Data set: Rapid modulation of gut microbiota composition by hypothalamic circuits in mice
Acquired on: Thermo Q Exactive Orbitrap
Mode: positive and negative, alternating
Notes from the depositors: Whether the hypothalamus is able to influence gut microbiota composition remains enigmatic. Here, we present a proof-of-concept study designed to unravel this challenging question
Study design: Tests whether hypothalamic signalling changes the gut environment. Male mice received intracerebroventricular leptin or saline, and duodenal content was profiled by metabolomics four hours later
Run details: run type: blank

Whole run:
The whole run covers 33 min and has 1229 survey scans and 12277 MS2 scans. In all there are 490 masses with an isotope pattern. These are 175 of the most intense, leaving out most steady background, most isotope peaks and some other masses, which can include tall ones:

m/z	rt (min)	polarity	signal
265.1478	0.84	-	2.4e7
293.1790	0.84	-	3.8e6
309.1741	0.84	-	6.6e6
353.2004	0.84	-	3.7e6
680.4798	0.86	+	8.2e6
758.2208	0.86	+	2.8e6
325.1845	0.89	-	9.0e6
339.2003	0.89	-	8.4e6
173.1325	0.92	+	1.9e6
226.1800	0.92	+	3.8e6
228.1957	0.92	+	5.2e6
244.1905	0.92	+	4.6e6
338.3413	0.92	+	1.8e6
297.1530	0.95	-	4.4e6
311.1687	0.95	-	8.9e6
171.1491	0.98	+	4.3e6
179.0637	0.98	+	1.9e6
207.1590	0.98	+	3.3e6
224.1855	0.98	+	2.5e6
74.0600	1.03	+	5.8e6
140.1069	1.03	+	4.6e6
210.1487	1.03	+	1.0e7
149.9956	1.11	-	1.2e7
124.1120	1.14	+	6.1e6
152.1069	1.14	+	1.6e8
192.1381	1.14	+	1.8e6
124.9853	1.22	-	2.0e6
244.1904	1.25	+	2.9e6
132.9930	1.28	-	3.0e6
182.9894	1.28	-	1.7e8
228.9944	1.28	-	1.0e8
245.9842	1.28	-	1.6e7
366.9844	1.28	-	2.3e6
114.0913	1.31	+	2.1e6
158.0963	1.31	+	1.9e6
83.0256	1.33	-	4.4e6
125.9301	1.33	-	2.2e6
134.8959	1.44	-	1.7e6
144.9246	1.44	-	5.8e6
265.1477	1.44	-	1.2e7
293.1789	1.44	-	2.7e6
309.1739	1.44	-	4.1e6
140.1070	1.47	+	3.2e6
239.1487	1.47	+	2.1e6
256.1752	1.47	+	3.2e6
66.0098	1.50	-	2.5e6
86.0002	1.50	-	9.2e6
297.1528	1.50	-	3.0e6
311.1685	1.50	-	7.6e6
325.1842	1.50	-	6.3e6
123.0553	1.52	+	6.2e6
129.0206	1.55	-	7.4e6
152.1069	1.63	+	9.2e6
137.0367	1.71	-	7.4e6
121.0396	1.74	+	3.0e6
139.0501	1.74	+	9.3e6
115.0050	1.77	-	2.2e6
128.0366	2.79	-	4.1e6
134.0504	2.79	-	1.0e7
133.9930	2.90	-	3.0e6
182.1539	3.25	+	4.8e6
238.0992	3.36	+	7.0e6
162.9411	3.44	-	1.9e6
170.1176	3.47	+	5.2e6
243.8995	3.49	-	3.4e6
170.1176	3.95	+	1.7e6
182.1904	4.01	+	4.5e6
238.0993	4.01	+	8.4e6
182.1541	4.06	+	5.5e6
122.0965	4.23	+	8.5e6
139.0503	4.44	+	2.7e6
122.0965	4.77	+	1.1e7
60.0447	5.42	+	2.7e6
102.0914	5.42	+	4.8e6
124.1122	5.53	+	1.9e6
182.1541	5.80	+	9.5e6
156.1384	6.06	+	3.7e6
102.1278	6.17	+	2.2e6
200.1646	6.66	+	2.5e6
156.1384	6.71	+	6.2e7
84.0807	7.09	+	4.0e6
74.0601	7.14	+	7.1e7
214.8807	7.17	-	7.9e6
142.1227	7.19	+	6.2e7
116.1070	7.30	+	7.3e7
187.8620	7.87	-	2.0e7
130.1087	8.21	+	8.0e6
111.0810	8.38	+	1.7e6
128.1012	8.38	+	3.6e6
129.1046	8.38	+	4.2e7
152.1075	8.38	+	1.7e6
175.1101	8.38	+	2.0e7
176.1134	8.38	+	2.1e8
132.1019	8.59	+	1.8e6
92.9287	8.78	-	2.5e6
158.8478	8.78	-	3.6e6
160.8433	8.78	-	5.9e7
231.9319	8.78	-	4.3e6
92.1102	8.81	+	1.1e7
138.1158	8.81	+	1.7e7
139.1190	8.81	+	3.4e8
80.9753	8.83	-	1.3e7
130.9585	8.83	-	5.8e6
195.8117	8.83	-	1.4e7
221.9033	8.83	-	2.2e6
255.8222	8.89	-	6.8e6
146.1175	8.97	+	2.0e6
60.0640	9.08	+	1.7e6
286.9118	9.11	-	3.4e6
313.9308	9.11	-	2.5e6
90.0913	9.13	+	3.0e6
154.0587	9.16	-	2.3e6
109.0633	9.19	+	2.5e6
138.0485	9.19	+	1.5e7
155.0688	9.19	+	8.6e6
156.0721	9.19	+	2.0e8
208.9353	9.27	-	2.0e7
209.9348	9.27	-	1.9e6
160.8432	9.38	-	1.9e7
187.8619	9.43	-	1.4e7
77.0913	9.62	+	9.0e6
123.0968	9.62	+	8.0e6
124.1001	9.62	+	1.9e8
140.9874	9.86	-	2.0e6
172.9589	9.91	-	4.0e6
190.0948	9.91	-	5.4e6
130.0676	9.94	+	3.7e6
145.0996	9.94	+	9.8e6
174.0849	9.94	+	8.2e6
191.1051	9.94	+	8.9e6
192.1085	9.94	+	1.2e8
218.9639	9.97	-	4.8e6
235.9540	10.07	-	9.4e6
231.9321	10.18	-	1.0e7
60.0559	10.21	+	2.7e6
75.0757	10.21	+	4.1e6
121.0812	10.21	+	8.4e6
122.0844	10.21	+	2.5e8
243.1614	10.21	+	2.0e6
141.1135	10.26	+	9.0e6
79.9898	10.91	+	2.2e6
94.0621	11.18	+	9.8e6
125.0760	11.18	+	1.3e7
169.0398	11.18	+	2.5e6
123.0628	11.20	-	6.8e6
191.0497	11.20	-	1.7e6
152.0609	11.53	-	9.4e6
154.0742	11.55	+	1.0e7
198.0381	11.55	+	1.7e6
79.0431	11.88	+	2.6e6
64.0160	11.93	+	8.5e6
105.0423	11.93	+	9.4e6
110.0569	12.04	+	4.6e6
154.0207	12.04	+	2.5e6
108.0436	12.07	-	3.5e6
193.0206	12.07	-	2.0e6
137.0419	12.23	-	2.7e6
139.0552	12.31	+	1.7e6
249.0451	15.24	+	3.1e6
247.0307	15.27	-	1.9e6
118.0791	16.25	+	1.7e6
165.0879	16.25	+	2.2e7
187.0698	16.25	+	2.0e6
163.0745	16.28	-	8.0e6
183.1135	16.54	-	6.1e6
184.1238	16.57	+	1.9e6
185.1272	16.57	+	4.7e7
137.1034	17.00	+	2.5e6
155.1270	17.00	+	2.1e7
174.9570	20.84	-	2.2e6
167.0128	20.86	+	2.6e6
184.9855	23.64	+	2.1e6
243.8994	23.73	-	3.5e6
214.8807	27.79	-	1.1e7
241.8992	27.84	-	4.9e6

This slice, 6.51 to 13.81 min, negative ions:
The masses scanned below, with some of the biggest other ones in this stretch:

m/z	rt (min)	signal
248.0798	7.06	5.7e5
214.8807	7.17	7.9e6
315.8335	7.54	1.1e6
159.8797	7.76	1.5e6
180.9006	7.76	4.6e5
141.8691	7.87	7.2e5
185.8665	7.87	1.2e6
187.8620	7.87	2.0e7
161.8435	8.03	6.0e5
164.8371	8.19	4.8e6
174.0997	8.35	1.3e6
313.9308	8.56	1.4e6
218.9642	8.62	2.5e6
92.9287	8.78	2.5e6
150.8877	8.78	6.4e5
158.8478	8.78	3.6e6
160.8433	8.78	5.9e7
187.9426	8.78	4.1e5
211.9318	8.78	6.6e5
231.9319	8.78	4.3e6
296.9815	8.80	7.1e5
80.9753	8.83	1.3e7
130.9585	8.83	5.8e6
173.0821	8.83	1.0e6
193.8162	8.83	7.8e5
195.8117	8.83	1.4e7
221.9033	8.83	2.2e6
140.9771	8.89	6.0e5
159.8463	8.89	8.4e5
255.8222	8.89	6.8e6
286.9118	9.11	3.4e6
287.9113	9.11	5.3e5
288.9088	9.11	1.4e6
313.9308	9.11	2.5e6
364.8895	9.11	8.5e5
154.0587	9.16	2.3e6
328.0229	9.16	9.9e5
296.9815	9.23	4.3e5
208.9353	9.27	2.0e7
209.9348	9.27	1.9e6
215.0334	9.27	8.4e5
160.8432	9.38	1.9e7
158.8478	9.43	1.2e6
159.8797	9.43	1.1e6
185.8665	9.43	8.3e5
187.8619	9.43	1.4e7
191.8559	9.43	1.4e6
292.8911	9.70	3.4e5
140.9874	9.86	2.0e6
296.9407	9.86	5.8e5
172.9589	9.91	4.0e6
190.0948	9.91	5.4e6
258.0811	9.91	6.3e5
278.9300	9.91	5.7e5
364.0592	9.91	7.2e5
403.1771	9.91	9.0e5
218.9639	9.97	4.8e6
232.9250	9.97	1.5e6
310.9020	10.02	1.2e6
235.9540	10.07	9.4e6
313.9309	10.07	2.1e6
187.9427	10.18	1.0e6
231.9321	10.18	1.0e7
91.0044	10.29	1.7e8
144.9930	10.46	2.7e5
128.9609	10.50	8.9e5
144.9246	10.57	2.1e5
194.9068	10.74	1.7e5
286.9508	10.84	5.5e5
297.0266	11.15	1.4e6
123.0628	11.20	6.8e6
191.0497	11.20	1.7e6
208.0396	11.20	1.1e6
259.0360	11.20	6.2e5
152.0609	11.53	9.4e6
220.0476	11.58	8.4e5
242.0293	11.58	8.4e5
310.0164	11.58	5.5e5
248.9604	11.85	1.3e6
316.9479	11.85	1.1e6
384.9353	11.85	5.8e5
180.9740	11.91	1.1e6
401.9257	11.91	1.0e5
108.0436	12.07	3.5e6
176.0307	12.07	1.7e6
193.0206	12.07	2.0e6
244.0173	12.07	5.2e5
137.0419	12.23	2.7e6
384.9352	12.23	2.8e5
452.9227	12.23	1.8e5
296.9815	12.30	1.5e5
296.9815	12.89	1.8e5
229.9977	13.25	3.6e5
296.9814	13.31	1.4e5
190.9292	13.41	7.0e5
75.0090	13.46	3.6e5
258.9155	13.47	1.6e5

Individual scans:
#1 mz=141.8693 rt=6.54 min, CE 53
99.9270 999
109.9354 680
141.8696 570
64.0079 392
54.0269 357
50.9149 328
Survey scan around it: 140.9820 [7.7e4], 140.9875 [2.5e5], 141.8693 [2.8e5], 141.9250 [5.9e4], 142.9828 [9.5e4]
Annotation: Likely inorganic or metal-containing ion.

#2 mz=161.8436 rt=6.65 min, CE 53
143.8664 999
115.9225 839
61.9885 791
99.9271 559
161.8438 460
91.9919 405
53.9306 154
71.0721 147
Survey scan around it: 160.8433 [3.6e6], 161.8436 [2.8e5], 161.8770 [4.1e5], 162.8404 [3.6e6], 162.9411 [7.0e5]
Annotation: Likely inorganic or metal-containing ion. The spectrum may be mixed.

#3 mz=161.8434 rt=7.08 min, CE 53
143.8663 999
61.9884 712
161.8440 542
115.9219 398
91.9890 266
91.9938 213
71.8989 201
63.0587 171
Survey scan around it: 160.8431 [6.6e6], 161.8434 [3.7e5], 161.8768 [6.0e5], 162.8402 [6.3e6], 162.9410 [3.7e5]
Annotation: Likely inorganic or metal-containing ion. The spectrum may be mixed.

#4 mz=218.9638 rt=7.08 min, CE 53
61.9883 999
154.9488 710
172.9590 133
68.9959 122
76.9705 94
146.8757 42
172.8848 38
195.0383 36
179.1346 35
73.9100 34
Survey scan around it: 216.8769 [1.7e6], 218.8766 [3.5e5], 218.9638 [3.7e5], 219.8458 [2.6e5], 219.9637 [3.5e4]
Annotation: Ion formula probably C3H7O7S2-. This scan alone may not settle the call. Some main peaks are unassigned, so the spectrum may be mixed. The spectrum may be mixed.

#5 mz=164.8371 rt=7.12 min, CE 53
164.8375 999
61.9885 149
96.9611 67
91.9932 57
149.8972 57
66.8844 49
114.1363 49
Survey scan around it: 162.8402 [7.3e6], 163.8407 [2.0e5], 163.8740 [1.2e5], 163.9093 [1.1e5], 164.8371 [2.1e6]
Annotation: Likely inorganic or metal-containing ion. This scan alone may not settle the call.

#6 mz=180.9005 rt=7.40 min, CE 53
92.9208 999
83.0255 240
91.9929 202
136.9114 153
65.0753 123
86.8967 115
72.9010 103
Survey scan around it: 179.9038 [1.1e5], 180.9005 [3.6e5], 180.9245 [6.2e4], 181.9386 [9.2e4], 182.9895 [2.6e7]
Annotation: Likely inorganic or metal-containing ion.

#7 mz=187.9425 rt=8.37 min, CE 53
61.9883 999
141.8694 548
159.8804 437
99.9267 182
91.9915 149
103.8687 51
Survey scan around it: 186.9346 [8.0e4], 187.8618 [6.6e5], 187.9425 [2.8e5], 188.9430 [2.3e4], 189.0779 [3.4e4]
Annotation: Likely inorganic or metal-containing ion. The spectrum may be mixed.

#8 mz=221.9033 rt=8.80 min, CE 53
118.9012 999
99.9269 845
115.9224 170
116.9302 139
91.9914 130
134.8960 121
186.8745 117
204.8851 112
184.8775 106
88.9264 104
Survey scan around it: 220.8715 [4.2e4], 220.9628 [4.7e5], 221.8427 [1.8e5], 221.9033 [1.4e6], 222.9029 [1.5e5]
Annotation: Likely inorganic or metal-containing ion.

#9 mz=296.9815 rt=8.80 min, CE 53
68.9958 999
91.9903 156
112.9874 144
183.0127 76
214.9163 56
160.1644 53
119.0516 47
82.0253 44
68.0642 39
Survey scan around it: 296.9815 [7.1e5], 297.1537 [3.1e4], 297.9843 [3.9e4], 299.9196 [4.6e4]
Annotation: Ion formula probably C5H4F6NaO6-. This ion alone may not settle the call.

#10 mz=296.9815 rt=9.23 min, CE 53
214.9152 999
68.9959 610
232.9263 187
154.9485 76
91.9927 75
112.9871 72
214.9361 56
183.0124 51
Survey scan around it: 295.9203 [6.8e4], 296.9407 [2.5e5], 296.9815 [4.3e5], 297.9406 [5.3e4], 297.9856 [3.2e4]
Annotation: Ion formula probably C5H4F6NaO6-. This ion alone may not settle the call. Some main peaks are unassigned, so the spectrum may be mixed.

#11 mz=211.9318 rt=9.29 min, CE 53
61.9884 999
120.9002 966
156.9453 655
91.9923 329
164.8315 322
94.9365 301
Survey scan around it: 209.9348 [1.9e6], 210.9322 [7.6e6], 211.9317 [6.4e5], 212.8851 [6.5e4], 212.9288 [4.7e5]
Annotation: Likely inorganic or metal-containing ion.

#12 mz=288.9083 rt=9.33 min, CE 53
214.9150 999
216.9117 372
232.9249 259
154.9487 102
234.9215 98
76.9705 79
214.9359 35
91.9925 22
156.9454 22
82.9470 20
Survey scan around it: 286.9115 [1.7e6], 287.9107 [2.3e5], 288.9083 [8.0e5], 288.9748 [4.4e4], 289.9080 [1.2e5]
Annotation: Likely inorganic or metal-containing ion.

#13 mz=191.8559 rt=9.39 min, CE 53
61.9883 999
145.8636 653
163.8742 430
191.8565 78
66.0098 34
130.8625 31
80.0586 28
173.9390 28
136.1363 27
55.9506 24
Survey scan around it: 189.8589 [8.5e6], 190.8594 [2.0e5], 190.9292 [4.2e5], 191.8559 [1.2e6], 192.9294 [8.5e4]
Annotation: Likely inorganic or metal-containing ion.

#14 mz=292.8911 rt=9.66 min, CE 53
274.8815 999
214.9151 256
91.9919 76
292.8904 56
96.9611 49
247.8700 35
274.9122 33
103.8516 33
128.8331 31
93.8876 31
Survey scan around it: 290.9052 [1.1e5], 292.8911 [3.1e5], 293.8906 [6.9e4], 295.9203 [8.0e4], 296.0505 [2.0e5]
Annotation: Likely inorganic or metal-containing ion.

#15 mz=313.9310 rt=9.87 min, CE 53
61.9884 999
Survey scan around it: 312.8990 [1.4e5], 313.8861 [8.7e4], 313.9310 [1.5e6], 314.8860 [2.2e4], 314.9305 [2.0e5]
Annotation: Ranked ion formulas (unconfirmed): C5H5N3O7PS2- 0.09.

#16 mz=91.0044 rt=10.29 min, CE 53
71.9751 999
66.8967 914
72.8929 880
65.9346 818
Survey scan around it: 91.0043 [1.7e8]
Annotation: Likely inorganic or metal-containing ion.

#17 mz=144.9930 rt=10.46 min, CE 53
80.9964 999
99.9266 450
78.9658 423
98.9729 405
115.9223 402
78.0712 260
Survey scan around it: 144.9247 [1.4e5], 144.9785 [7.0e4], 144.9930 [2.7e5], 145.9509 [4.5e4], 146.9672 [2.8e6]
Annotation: Likely inorganic or metal-containing ion.

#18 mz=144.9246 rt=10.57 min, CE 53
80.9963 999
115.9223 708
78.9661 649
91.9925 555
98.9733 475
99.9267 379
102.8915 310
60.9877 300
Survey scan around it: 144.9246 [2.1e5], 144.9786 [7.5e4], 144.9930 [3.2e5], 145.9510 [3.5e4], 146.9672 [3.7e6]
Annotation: Likely inorganic or metal-containing ion. The spectrum may be mixed.

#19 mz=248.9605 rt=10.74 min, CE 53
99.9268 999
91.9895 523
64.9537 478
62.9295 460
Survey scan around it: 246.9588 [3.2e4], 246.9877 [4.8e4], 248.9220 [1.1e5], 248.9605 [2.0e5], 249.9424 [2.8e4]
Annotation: Likely inorganic or metal-containing ion.

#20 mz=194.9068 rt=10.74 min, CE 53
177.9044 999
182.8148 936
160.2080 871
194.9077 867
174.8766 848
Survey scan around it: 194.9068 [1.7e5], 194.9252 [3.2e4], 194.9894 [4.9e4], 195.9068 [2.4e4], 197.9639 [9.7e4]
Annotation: Likely inorganic or metal-containing ion.

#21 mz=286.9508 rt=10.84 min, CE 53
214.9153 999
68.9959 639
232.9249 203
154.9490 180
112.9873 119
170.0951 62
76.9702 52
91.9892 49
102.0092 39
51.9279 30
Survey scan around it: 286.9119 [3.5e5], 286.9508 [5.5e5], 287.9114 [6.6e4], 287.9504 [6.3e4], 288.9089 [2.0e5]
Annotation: Ion formula probably C4H8NaO9S2-. This ion alone may not settle the call. Some main peaks are unassigned, so the spectrum may be mixed.

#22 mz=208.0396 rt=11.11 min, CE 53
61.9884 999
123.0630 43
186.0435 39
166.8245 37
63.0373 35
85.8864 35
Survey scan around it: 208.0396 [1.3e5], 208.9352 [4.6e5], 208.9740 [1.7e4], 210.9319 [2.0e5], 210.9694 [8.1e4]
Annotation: Ion formula probably C5H10N3O4S-.

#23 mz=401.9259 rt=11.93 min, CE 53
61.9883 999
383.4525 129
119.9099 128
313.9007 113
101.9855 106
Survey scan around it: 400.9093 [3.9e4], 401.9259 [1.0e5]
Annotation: Ranked ion formulas (unconfirmed): C13H6BrFNO8- 0.97.

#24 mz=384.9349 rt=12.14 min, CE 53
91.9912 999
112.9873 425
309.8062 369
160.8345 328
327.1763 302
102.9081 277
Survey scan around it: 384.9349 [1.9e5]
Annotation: Likely inorganic or metal-containing ion.

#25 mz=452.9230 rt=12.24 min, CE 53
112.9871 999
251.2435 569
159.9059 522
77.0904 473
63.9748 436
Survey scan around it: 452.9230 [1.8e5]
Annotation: Likely inorganic or metal-containing ion.

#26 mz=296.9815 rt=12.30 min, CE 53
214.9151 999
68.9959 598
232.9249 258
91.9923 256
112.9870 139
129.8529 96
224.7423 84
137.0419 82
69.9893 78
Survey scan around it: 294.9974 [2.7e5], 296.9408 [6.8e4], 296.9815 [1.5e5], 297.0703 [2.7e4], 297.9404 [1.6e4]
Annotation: Likely inorganic or metal-containing ion.

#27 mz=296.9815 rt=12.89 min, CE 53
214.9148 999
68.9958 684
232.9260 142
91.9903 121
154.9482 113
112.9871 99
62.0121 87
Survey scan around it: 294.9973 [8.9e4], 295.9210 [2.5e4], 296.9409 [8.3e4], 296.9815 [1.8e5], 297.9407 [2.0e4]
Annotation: Likely inorganic or metal-containing ion.

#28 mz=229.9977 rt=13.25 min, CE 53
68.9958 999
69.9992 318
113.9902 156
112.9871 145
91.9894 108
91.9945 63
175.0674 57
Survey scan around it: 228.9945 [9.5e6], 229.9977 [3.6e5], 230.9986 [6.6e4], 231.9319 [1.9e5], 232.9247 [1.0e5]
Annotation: Ion formula probably C4H3F6O4-. The selected precursor is its M+1 isotope peak.

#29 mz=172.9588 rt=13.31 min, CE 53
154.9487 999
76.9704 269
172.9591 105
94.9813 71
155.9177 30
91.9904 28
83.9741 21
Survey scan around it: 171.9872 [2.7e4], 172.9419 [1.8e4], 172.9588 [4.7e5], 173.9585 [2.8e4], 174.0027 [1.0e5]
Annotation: Likely inorganic or metal-containing ion.

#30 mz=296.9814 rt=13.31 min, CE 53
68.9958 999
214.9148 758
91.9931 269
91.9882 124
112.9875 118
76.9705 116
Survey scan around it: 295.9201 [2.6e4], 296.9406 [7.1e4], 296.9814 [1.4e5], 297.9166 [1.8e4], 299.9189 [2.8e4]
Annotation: Ion formula probably C5H4F6NaO6-. This ion alone may not settle the call.

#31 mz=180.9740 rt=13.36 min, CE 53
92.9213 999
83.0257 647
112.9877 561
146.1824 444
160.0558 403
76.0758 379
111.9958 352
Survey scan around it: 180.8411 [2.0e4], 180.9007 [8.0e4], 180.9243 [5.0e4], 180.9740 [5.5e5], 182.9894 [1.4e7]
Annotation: Likely inorganic or metal-containing ion.

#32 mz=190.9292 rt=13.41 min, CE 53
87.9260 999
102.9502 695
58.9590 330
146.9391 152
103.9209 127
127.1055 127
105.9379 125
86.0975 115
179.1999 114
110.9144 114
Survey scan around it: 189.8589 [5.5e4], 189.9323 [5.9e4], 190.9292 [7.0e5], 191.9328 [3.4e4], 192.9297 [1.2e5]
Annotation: Likely inorganic or metal-containing ion.

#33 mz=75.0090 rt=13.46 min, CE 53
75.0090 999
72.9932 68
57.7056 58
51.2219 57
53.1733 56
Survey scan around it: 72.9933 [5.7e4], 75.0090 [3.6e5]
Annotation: Ion formula probably C2H3O3-. May be an in-source fragment.

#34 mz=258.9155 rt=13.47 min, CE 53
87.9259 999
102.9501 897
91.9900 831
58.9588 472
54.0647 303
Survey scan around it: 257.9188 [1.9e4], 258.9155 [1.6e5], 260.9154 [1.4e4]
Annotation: Likely inorganic or metal-containing ion.

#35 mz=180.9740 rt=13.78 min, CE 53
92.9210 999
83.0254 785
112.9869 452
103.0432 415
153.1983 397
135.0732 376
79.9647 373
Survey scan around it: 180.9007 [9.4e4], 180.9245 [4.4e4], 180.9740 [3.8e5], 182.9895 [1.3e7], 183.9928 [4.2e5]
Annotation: Likely inorganic or metal-containing ion.

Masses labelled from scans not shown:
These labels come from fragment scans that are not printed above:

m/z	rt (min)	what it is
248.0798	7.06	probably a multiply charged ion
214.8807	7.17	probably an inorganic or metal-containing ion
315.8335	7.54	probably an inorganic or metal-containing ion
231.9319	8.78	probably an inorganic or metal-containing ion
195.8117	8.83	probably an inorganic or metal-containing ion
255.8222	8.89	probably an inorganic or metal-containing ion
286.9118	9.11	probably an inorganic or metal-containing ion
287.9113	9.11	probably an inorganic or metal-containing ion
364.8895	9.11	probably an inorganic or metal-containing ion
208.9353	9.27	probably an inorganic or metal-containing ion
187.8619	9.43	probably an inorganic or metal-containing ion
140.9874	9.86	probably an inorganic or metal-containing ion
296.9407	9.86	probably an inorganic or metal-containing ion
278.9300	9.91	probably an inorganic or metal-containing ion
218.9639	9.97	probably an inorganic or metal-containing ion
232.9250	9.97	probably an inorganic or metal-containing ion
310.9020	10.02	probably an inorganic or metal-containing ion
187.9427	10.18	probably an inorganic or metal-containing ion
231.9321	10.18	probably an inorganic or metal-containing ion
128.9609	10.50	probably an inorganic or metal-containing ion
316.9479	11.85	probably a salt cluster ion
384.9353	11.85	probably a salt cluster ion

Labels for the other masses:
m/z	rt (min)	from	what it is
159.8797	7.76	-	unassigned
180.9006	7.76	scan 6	probably an inorganic or metal-containing ion
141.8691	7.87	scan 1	probably an inorganic or metal-containing ion
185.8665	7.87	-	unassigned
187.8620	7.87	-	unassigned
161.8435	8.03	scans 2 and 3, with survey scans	probably an isotope peak of 160.8432
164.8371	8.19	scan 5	probably an inorganic or metal-containing ion
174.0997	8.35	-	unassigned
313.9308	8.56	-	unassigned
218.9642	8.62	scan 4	tentatively C3H7O7S2- (the spectrum may be mixed)
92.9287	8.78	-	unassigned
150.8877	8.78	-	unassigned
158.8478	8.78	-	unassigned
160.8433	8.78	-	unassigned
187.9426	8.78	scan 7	probably an inorganic or metal-containing ion
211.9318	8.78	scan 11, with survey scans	probably an isotope peak of 209.9348
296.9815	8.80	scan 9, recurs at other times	tentatively C5H4F6NaO6- (perhaps background, or a peak's tail)
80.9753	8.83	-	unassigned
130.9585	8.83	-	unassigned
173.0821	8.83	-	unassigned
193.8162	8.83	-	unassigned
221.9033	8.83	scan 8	probably an inorganic or metal-containing ion
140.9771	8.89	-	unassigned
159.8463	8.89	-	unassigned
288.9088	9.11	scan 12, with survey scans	probably an isotope peak of 286.9118
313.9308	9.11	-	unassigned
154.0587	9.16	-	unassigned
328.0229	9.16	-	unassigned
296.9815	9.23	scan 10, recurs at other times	tentatively C5H4F6NaO6- (the spectrum may be mixed) (perhaps background, or a peak's tail)
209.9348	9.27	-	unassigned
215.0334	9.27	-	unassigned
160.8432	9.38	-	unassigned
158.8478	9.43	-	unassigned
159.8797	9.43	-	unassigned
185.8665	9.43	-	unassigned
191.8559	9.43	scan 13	probably an inorganic or metal-containing ion
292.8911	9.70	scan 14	probably an inorganic or metal-containing ion
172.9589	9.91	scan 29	probably an inorganic or metal-containing ion
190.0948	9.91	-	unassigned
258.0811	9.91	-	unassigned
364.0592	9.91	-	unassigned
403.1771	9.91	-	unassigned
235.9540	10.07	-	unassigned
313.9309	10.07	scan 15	unassigned
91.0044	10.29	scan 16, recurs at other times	probably an inorganic or metal-containing ion (perhaps background, or a peak's tail)
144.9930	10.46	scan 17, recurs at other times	probably an inorganic or metal-containing ion (perhaps background, or a peak's tail)
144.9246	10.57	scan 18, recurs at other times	probably an inorganic or metal-containing ion (perhaps background, or a peak's tail)
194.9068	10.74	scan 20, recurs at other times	probably an inorganic or metal-containing ion (perhaps background, or a peak's tail)
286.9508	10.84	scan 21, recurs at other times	tentatively C4H8NaO9S2- (the spectrum may be mixed) (perhaps background, or a peak's tail)
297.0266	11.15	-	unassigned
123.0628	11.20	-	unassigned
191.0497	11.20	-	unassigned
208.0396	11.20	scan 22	tentatively C5H10N3O4S-
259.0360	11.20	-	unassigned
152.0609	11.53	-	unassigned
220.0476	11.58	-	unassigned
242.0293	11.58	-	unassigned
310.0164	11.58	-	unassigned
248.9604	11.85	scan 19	probably an inorganic or metal-containing ion
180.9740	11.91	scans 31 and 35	probably an inorganic or metal-containing ion
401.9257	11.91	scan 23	unassigned
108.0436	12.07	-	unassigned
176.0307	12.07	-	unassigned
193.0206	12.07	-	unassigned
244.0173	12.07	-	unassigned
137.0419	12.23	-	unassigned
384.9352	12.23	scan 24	probably an inorganic or metal-containing ion
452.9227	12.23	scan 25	probably an inorganic or metal-containing ion
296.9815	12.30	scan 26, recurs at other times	probably an inorganic or metal-containing ion (perhaps background, or a peak's tail)
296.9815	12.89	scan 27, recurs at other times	probably an inorganic or metal-containing ion (perhaps background, or a peak's tail)
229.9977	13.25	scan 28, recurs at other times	perhaps an isotope peak of C4H3F6O4- (perhaps background, or a peak's tail)
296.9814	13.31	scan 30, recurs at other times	tentatively C5H4F6NaO6- (perhaps background, or a peak's tail)
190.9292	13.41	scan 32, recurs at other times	probably an inorganic or metal-containing ion (perhaps background, or a peak's tail)
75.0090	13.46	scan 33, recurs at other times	tentatively C2H3O3- (perhaps background, or a peak's tail)
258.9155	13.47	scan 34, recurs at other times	probably an inorganic or metal-containing ion (perhaps background, or a peak's tail)